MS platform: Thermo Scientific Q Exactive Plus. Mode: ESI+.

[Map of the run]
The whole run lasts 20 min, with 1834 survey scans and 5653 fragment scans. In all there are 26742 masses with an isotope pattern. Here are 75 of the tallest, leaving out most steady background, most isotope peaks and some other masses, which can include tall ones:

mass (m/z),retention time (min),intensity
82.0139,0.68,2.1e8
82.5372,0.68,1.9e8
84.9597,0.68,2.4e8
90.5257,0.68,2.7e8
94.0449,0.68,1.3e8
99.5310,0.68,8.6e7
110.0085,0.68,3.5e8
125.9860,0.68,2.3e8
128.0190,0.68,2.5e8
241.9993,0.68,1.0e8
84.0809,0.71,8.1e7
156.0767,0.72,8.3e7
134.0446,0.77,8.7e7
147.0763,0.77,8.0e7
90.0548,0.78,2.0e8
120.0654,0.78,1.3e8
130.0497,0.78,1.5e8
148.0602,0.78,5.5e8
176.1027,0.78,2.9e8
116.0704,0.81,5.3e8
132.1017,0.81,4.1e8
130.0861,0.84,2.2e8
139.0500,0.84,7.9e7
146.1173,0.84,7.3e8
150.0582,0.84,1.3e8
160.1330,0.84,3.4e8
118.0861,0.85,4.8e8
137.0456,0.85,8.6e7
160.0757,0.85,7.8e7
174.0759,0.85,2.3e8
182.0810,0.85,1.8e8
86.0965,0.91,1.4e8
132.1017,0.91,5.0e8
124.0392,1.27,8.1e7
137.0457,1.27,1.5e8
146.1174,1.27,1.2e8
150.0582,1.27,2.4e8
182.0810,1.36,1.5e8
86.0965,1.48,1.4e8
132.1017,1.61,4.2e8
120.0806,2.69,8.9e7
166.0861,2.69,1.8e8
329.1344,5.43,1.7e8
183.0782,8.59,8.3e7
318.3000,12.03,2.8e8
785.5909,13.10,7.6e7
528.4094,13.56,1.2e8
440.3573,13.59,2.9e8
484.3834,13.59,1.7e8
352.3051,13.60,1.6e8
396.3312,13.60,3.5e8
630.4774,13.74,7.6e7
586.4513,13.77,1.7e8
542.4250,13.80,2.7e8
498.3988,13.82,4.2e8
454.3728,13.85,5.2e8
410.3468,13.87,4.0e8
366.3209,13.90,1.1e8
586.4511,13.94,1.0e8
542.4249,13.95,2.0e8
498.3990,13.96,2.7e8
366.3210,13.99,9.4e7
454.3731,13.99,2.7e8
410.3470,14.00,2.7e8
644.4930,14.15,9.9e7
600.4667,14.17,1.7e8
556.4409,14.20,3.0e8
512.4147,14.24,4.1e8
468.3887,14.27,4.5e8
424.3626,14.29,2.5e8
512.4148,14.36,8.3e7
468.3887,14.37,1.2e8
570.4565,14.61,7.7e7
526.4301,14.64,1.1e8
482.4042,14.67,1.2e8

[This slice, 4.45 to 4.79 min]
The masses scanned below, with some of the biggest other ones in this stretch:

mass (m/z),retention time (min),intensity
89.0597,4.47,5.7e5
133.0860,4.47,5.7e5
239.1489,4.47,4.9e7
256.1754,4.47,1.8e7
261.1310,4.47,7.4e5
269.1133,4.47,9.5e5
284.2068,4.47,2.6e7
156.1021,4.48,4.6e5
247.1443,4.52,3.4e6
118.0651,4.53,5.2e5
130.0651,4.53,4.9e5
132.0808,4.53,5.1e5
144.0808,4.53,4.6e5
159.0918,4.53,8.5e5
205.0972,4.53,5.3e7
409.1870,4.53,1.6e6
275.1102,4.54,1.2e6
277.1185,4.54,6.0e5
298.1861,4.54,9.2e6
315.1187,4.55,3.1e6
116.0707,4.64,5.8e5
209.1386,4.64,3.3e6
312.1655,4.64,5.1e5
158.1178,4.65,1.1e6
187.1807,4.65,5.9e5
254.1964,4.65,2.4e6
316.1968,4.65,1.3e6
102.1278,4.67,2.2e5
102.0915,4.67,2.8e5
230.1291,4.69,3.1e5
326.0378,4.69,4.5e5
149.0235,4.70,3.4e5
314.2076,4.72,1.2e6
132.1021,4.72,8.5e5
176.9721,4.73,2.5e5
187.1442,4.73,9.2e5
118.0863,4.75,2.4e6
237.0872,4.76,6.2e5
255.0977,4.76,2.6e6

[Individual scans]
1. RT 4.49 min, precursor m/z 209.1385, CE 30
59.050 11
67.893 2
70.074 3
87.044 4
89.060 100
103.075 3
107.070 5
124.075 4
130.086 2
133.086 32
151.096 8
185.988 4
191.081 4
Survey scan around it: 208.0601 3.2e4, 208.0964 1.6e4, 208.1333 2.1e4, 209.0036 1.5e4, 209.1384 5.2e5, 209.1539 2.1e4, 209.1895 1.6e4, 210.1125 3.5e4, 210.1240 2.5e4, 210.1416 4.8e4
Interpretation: Ion formula C9H21O5+; adduct and structure open. Estimated probability 1.00. Likely class: Organooxygen compounds.
Peak formulas, by exact mass:
59.050 C3H7O+ (C6H14O4 lost)
87.044 C4H7O2+
89.060 C4H9O2+ (C5H12O3 lost)
107.070 C4H11O3+ (C5H10O2 lost)
151.096 C6H15O4+ (C3H6O lost)

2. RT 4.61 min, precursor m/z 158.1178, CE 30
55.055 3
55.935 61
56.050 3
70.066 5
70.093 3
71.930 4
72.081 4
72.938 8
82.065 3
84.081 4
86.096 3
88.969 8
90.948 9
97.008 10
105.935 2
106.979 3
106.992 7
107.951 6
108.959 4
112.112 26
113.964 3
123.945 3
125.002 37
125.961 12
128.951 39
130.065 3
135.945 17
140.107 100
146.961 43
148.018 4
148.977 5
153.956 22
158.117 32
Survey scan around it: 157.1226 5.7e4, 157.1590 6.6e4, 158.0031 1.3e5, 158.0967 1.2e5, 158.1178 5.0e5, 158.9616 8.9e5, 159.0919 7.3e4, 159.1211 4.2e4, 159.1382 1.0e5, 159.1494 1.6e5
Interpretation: Ion formula C8H16NO2+; adduct and structure open. Much of the strong signal is not assigned to this ion.

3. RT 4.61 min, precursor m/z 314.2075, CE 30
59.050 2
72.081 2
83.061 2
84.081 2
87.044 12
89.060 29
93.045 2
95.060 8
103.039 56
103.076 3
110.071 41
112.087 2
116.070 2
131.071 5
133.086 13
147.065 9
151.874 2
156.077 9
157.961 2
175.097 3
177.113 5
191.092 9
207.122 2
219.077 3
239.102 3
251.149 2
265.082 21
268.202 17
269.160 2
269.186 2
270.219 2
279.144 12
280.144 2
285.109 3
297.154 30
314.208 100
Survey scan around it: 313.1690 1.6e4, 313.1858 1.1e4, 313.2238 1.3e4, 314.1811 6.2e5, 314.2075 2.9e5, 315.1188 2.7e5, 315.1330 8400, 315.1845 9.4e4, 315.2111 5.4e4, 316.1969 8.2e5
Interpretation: Ion formula probably C15H28N3O4+. Estimated probability 0.50. The spectrum may be mixed.
Peak formulas, by exact mass:
87.044 C4H7O2+
95.060 C5H7N2+
103.039 C4H7O3+
103.076 C5H11O2+
110.071 C5H8N3+
131.071 C6H11O3+ (C9H17N3O lost)
147.065 C6H11O4+ (C9H17N3 lost)
156.077 C6H10N3O2+ (C9H18O2 lost)
175.097 C8H15O4+ (C7H13N3 lost)
268.202 C14H26N3O2+ (CH2O2 lost)
314.208 C15H28N3O4+ precursor

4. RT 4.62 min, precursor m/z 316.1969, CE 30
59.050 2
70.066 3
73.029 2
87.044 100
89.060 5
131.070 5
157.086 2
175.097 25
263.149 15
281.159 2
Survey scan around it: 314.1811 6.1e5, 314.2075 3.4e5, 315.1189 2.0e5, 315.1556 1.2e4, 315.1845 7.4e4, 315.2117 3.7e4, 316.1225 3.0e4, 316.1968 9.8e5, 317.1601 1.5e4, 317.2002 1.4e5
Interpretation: Ion formula probably C12H30NO8+. Estimated probability 0.66.
Peak formulas, by exact mass:
87.044 C4H7O2+
89.060 C4H9O2+
131.070 C6H11O3+
263.149 C12H23O6+ (2 H2O + NH3 lost)

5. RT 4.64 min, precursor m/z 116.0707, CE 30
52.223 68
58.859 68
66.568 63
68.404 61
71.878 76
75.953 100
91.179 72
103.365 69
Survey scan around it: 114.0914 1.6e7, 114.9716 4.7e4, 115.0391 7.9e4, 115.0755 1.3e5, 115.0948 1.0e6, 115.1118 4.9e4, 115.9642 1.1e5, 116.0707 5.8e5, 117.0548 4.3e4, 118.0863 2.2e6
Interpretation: Ion formula probably C5H10NO2+. A better scan would help confirm this. Much of the strong signal is not assigned to this ion.

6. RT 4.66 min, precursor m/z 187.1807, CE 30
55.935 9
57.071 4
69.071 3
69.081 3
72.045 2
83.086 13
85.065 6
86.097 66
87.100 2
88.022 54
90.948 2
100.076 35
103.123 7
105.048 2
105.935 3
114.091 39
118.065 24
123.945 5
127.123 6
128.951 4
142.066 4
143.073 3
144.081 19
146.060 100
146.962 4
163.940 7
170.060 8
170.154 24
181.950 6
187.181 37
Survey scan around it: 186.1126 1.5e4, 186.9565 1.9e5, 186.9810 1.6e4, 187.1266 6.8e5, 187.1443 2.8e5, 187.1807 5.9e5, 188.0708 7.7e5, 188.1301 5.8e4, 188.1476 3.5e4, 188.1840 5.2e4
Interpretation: Ion C10H23N2O+, likely [M+H]+ of C10H22N2O; structure open. The spectrum may be mixed.

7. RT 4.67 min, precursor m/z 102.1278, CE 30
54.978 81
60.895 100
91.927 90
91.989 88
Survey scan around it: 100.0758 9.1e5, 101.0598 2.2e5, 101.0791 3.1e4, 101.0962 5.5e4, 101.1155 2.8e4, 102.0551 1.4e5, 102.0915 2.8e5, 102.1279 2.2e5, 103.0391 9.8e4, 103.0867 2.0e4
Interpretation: Ion formula probably C6H16N+. Much of the strong signal is not assigned to this ion. The spectrum may be mixed.

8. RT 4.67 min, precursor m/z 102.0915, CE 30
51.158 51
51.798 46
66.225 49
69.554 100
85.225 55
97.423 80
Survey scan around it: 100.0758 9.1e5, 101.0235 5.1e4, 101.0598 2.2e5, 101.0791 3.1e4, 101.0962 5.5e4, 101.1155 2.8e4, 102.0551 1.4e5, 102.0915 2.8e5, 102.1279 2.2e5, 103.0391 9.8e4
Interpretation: Ion formula probably C5H12NO+. A better scan would help confirm this. Much of the strong signal is not assigned to this ion. The spectrum may be mixed.

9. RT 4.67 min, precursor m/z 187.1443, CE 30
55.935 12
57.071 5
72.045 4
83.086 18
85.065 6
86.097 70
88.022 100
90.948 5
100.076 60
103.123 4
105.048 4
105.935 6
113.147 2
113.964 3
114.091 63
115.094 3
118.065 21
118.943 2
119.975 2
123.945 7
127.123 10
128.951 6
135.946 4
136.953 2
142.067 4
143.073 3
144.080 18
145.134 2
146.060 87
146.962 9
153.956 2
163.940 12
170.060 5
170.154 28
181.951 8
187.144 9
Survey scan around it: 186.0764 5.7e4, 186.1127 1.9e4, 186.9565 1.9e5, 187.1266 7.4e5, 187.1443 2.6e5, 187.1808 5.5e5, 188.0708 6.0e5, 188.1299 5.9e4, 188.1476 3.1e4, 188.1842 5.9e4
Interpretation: Ion formula C9H19N2O2+; adduct and structure open. A better scan would help confirm this. The spectrum may be mixed.

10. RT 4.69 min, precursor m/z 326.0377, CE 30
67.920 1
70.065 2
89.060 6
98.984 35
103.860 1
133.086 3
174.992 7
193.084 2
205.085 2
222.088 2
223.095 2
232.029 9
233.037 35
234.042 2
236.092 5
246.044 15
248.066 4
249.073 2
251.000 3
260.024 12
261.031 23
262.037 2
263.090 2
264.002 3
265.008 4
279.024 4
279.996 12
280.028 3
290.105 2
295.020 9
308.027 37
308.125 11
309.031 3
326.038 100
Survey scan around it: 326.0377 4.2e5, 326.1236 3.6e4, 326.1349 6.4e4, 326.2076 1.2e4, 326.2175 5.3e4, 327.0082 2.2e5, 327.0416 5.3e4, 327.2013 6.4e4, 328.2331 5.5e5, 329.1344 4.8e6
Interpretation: [M+H]+ of C11H11N5O3S2, probably Urothion, CSc1c(C(O)CO)sc2nc3nc(N)[nH]c(=O)c3nc12. Estimated probability 0.75.
Structure candidates for C11H11N5O3S2 [M+H]+, most likely first:
Urothion, CSc1c(C(O)CO)sc2nc3nc(N)[nH]c(=O)c3nc12 75%
other 25%
Peak formulas, by exact mass:
70.065 C4H8N+
222.088 C10H12N3O3+ (CN2S2 lost)
232.029 C9H6N5OS+ (C2H6O2S lost)
233.037 C9H7N5OS+•
246.044 C10H8N5OS+ (CH4O2S lost)
260.024 C10H6N5O2S+
261.031 C10H7N5O2S+•
264.002 C9H6N5OS2+ from *c1sc2nc3nc(N)[nH]c(=O)c3nc2c1SC
265.008 C9H7N5OS2+•
279.024 C10H9N5OS2+•
279.996 C9H6N5O2S2+ (C2H6O lost)
295.020 C10H9N5O2S2+•
308.027 C11H10N5O2S2+ (H2O lost)
326.038 C11H12N5O3S2+ precursor

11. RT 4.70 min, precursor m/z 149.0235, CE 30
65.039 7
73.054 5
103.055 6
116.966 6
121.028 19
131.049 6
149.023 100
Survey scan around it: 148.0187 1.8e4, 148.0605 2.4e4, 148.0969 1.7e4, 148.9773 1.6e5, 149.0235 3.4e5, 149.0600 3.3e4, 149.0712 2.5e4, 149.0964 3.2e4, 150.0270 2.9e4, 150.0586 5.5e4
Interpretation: Ion formula C8H5O3+; adduct and structure open. Possibly formed in the source. Estimated probability 0.99.
Peak formulas, by exact mass:
65.039 C5H5+ (C3O3 lost)
121.028 C7H5O2+ (CO lost)
149.023 C8H5O3+ precursor

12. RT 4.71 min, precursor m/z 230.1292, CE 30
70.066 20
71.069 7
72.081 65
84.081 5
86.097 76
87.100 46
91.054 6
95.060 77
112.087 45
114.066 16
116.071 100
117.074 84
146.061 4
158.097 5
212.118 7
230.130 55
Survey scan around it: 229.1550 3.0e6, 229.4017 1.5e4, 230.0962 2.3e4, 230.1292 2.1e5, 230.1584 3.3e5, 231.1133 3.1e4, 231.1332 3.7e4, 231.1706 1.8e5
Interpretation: Ion formula probably C13H16N3O+. This ion alone may not settle the call. Estimated probability 0.77. The spectrum may be mixed.
Peak formulas, by exact mass:
70.066 C4H8N+ (C9H8N2O lost)
72.081 C4H10N+ (C9H6N2O lost)
84.081 C5H10N+ (C8H6N2O lost)
86.097 C5H12N+ (C8H4N2O lost)
91.054 C7H7+ (C6H9N3O lost)
95.060 C5H7N2+ (C8H9NO lost)
112.087 C5H10N3+ (C8H6O lost)
114.066 C4H8N3O+ (C9H8 lost)
146.061 C9H8NO+ (C4H8N2 lost)
212.118 C13H14N3+ (H2O lost)
230.130 C13H16N3O+ precursor

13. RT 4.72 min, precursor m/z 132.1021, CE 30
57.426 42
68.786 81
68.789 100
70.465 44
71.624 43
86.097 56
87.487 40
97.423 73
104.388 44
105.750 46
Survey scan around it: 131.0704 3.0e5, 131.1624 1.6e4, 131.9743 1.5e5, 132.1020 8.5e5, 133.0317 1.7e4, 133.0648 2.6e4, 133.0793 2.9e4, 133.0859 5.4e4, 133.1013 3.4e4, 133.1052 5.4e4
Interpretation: Ion formula C6H14NO2+; adduct and structure open. A better scan would help confirm this. Much of the strong signal is not assigned to this ion.

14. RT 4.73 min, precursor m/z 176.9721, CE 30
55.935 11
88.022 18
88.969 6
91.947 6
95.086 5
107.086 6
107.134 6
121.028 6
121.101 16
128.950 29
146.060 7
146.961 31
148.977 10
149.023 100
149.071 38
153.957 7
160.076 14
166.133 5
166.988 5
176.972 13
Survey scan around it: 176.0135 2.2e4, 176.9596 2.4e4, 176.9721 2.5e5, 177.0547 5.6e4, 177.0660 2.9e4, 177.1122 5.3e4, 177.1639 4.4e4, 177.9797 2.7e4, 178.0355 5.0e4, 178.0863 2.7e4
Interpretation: Likely inorganic or metal-containing ion. Estimated probability 0.80.

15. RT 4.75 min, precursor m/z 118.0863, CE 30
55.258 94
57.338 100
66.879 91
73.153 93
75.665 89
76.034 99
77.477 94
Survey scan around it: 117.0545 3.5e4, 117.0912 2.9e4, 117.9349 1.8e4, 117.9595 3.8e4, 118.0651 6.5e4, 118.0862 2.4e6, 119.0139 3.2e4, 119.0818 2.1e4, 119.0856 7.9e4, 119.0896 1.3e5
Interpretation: Ion formula probably C5H12NO2+. A better scan would help confirm this. Much of the strong signal is not assigned to this ion.

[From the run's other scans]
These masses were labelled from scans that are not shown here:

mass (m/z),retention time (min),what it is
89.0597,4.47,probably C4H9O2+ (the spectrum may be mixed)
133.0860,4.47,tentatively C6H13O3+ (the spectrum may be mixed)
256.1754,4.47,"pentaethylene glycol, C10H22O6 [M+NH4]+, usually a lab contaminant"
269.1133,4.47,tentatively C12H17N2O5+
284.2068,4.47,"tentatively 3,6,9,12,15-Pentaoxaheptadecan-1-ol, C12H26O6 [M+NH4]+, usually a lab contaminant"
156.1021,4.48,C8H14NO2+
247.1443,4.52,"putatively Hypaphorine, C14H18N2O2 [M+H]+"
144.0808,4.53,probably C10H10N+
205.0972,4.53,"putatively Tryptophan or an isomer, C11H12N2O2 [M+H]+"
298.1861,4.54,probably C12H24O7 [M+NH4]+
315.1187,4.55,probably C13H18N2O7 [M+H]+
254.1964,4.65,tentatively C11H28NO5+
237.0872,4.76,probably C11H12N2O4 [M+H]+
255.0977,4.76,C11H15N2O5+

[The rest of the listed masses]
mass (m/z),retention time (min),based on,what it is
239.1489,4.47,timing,"probably [M+H]+ of the molecule that gives 256.1754 (pentaethylene glycol), usually a lab contaminant"
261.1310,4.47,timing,"probably [M+Na]+ of the molecule that gives 256.1754 (pentaethylene glycol), usually a lab contaminant"
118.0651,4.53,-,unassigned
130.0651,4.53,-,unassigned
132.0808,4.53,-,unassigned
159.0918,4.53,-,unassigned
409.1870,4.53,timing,probably [2M+H]+ of the molecule that gives 205.0972 (putatively Tryptophan or an isomer)
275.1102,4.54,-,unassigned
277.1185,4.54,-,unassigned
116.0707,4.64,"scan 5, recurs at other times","tentatively C5H10NO2+ (the spectrum may be mixed) (perhaps background, or a peak's tail)"
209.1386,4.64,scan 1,C9H21O5+
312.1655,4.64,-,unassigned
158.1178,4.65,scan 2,probably C8H16NO2+ (the spectrum may be mixed)
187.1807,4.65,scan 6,probably C10H22N2O [M+H]+ (the spectrum may be mixed)
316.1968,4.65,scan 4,tentatively C12H30NO8+
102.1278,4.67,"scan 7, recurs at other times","tentatively C6H16N+ (the spectrum may be mixed) (perhaps background, or a peak's tail)"
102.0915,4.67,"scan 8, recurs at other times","tentatively C5H12NO+ (the spectrum may be mixed) (perhaps background, or a peak's tail)"
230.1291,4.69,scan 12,tentatively C13H16N3O+ (the spectrum may be mixed)
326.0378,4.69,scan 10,"likely Urothion, C11H11N5O3S2 [M+H]+"
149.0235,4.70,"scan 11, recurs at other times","C8H5O3+ (perhaps background, or a peak's tail)"
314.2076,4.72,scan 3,tentatively C15H28N3O4+ (the spectrum may be mixed)
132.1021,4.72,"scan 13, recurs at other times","probably C6H14NO2+ (the spectrum may be mixed) (perhaps background, or a peak's tail)"
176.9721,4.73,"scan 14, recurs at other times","probably an inorganic or metal-containing ion (perhaps background, or a peak's tail)"
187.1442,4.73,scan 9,probably C9H19N2O2+ (the spectrum may be mixed)
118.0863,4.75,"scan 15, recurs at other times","tentatively C5H12NO2+ (the spectrum may be mixed) (perhaps background, or a peak's tail)"

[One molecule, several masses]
- At 4.47 min, 3 masses probably come from one molecule, pentaethylene glycol (C10H22O6), usually a lab contaminant: 256.1754 [M+NH4]+, 239.1489 [M+H]+ and 261.1310 [M+Na]+.
- At 4.53 min, 2 masses probably come from one molecule, putatively Tryptophan or an isomer (C11H12N2O2): 205.0972 [M+H]+ and 409.1870 [2M+H]+.